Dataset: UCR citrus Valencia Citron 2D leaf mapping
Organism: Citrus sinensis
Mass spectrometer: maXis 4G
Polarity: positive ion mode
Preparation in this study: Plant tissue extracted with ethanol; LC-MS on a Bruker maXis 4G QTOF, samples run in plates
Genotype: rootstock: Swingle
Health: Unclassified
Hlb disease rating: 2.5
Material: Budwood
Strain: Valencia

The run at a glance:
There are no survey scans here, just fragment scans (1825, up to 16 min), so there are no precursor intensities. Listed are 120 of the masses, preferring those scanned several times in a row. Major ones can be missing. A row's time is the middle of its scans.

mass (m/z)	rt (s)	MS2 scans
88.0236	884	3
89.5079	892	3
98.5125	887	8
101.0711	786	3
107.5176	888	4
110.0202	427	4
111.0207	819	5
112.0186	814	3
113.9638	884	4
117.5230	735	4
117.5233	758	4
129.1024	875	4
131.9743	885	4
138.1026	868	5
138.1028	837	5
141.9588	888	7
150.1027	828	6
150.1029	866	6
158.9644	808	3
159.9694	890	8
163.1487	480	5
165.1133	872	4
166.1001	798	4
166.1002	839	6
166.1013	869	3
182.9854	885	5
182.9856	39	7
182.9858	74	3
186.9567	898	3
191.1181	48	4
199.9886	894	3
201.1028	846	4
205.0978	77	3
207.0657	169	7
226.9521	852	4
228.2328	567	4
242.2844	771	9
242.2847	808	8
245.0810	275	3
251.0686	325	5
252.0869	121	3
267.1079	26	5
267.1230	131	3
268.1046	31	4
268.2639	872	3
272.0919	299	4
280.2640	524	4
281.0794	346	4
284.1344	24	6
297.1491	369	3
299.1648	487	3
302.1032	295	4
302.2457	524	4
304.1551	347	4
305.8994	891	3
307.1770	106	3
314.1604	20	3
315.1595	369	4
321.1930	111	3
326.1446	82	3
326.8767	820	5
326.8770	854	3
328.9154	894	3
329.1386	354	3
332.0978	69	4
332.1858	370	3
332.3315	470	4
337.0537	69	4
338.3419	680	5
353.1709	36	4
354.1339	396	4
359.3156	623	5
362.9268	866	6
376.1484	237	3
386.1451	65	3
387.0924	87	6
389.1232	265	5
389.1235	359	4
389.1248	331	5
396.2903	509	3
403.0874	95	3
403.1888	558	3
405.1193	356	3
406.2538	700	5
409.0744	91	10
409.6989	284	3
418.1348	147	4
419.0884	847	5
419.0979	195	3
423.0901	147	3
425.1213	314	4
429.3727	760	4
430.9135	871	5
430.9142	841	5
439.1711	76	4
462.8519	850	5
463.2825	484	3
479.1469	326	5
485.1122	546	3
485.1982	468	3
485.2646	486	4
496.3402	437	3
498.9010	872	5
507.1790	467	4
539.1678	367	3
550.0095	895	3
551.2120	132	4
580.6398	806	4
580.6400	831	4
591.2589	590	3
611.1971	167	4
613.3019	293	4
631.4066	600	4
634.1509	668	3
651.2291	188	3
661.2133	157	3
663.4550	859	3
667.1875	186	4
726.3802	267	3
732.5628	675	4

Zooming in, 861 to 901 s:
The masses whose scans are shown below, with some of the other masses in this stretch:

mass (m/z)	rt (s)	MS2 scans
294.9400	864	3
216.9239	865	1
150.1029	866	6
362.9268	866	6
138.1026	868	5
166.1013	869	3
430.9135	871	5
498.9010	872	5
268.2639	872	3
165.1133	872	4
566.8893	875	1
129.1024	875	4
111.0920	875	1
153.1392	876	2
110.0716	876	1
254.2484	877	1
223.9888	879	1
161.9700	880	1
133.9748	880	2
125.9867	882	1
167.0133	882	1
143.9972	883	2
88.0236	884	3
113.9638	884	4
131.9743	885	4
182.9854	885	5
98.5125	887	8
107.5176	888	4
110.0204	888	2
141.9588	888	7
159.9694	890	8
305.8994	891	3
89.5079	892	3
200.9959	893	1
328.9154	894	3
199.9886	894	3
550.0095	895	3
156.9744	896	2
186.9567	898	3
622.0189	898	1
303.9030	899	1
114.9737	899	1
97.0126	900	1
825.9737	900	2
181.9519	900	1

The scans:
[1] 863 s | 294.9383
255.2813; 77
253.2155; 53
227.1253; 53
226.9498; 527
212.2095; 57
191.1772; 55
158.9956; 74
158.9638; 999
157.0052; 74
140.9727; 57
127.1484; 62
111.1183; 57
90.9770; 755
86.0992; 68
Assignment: Reads as salt cluster ion.

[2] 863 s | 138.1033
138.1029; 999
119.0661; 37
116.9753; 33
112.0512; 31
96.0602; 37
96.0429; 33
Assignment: Ion formula probably C7H12N3+. A better scan would help confirm this.

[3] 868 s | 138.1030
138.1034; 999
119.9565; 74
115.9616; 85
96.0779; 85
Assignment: Ion formula probably C7H12N3+. A better scan would help confirm this.

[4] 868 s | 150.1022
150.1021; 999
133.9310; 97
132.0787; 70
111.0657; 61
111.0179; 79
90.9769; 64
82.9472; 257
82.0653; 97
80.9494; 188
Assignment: Ion formula probably C8H12N3+. A better scan would help confirm this.

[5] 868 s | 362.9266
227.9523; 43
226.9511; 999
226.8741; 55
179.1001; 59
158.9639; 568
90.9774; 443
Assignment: Reads as salt cluster ion.

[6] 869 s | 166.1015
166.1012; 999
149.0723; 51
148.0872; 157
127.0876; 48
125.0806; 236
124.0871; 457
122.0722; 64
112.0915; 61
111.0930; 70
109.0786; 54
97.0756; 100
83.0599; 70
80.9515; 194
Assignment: Formula: undetermined. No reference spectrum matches.

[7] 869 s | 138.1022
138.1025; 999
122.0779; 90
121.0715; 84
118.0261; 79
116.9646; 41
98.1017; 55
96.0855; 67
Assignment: Ion formula probably C7H12N3+. A better scan would help confirm this.

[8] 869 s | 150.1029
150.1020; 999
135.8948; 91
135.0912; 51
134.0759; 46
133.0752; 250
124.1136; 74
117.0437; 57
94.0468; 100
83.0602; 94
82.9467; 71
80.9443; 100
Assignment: Ion formula probably C8H12N3+. A better scan would help confirm this.

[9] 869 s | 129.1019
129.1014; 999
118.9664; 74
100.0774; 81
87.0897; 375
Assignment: Ion formula probably C6H13N2O+. A better scan would help confirm this.

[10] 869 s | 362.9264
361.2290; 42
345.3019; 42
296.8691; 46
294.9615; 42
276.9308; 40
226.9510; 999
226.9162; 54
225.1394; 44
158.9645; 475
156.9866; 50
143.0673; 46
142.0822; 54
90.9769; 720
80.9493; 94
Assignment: Reads as salt cluster ion.

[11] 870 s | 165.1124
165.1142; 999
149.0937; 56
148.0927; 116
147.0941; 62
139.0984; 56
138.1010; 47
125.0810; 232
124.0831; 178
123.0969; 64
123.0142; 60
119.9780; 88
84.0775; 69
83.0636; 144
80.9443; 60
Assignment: Precursor loses HCN to 138.1010. Low-mass fragments fit 139.0984 C6H11N4+. Formula: undetermined. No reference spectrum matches.

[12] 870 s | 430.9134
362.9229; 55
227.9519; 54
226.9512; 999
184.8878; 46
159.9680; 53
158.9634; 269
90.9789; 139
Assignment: Reads as salt cluster ion.

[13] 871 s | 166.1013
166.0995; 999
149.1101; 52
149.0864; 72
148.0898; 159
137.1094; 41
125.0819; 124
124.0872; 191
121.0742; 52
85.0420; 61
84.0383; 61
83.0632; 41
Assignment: Precursor loses H2O to 148.0898. Formula: undetermined. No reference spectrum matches.

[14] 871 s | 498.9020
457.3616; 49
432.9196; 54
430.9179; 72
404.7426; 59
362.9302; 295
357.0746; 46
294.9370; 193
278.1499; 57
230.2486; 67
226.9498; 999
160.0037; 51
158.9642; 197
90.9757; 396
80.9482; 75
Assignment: Reads as salt cluster ion.

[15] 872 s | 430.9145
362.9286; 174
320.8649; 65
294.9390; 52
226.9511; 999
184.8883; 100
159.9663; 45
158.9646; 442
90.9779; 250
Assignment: Reads as salt cluster ion.

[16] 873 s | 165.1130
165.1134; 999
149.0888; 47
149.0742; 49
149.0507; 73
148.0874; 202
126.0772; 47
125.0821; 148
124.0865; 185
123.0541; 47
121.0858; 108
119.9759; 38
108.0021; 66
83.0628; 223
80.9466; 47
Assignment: Ion formula probably C8H13N4+. A better scan would help confirm this.

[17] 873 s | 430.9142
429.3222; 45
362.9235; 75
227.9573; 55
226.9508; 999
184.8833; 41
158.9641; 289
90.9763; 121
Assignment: Reads as salt cluster ion.

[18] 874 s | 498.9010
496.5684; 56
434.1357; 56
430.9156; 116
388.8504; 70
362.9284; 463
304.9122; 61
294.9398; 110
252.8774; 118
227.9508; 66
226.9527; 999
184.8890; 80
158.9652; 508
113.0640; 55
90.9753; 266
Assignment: Reads as salt cluster ion.

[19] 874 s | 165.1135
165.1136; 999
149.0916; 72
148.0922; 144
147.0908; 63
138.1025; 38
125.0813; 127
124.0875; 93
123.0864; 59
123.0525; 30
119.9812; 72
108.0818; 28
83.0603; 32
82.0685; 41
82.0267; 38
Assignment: Ion formula C8H13N4+; adduct and structure open. A better scan would help confirm this.

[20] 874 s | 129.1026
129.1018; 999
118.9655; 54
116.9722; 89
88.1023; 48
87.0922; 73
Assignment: Ion formula C6H13N2O+; adduct and structure open. A better scan would help confirm this.

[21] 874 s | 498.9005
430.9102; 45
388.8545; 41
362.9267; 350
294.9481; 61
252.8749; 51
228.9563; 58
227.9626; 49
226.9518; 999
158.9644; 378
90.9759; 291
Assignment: Reads as salt cluster ion.

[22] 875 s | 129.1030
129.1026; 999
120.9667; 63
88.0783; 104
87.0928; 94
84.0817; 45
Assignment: Ion formula probably C6H13N2O+. A better scan would help confirm this.

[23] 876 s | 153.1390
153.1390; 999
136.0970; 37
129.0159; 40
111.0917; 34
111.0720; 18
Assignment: Ion formula probably C9H17N2+.

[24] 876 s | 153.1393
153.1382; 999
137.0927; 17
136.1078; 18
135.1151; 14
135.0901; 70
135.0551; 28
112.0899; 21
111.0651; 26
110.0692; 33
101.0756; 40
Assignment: Ion formula probably C9H17N2+. A better scan would help confirm this.

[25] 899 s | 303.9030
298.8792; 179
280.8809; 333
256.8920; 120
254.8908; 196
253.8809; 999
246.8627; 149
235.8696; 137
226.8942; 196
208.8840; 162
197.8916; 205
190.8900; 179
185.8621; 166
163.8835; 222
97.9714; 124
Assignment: Reads as inorganic or metal-containing ion.

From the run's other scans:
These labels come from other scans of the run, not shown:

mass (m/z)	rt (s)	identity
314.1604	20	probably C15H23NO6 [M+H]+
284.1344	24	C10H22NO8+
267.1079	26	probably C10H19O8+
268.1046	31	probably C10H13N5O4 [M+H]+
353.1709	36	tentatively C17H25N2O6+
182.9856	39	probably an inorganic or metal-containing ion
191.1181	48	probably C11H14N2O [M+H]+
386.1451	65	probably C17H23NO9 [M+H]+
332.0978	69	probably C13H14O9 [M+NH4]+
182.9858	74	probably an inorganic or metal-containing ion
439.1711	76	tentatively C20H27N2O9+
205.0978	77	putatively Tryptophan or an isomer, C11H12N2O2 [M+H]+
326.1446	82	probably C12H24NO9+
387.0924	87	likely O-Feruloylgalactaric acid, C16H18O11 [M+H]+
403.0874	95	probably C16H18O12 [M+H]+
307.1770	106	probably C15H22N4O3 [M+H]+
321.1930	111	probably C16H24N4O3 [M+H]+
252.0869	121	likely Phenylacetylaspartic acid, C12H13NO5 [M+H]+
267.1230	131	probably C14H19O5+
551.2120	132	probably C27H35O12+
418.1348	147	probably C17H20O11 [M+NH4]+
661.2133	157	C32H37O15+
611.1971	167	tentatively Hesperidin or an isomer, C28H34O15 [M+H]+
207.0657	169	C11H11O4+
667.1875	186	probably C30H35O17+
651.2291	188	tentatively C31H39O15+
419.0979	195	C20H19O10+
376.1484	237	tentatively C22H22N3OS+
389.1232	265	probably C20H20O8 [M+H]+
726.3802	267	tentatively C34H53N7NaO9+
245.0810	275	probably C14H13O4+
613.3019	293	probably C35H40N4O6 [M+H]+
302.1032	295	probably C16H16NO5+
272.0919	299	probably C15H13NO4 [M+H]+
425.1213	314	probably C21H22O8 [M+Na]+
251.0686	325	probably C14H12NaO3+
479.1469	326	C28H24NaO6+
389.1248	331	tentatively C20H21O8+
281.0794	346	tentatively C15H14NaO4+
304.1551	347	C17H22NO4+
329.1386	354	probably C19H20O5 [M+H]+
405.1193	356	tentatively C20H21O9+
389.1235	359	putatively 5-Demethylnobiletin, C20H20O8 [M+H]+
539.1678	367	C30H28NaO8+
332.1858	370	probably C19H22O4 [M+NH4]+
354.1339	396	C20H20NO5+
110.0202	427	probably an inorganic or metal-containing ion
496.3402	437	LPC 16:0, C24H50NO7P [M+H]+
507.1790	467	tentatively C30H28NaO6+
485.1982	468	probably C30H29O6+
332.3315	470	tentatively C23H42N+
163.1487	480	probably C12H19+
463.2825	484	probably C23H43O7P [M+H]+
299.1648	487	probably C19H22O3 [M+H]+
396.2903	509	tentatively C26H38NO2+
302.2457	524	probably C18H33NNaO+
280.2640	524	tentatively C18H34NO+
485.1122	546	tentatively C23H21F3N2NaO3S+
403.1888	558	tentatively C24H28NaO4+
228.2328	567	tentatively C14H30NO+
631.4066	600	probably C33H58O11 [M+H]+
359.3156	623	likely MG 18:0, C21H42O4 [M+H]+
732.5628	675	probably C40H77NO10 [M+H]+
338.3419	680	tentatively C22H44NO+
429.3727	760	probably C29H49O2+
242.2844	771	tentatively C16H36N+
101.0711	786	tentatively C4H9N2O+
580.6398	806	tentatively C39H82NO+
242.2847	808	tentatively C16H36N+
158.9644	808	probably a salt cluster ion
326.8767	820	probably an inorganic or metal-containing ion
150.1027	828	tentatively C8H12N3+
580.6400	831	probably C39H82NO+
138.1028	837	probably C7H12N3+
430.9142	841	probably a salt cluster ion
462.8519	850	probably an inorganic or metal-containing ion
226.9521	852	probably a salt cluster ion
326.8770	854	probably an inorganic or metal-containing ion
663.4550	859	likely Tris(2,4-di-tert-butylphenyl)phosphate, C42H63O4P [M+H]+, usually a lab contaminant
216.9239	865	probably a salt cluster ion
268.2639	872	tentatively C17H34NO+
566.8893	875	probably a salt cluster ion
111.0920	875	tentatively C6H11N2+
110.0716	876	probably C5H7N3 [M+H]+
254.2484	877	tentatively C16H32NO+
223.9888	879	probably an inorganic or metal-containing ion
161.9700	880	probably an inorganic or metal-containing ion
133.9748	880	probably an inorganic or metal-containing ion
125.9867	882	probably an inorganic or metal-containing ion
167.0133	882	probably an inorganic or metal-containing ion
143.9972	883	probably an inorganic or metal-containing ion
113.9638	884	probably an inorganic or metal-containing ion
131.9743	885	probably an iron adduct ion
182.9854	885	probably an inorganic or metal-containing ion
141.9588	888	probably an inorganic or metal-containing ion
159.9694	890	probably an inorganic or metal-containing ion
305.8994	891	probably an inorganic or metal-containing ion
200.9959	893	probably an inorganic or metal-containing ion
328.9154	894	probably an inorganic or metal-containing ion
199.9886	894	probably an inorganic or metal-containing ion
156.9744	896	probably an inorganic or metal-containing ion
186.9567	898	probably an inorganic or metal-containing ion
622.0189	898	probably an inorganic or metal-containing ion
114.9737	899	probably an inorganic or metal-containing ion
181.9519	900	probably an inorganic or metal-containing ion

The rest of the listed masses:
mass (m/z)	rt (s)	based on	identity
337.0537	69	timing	probably [M+Na]+ of the molecule that gives 332.0978 (C13H14O9)
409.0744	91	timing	probably [M+Na]+ of the molecule that gives 387.0924 (likely O-Feruloylgalactaric acid)
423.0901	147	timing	probably [M+Na]+ of the molecule that gives 418.1348 (C17H20O11)
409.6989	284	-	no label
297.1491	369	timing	probably [M+H-H2O]+ of the molecule that gives 332.1858 (C19H22O4)
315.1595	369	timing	probably [M+H]+ of the molecule that gives 332.1858 (C19H22O4)
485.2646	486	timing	probably [M+Na]+ of the molecule that gives 463.2825 (C23H43O7P)
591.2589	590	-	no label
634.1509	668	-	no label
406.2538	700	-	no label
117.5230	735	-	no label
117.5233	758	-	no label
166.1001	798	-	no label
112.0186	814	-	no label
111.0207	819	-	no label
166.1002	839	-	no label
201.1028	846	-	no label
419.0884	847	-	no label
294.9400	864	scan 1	probably a salt cluster ion
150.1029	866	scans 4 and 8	tentatively C8H12N3+
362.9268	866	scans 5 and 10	probably a salt cluster ion
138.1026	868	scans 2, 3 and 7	tentatively C7H12N3+
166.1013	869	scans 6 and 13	no label
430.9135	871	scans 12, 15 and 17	probably a salt cluster ion
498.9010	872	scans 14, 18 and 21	probably a salt cluster ion
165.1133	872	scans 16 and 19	tentatively C8H13N4+
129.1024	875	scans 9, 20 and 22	tentatively C6H13N2O+
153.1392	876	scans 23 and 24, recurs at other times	tentatively C9H17N2+ (perhaps background, or a peak's tail)
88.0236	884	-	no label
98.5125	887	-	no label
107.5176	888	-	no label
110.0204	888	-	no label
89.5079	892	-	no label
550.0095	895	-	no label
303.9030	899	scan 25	probably an inorganic or metal-containing ion
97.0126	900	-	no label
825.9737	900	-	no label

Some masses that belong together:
- At 69 s, 2 masses probably come from one molecule, C13H14O9: 332.0978 [M+NH4]+ and 337.0537 [M+Na]+.
- At 87 s, 2 masses probably come from one molecule, likely O-Feruloylgalactaric acid (C16H18O11): 387.0924 [M+H]+ and 409.0744 [M+Na]+.
- At 147 s, 2 masses probably come from one molecule, C17H20O11: 418.1348 [M+NH4]+ and 423.0901 [M+Na]+.
- At 370 s, 3 masses probably come from one molecule, C19H22O4: 332.1858 [M+NH4]+, 315.1595 [M+H]+ and 297.1491 [M+H-H2O]+.
- At 484 s, 2 masses probably come from one molecule, C23H43O7P: 463.2825 [M+H]+ and 485.2646 [M+Na]+.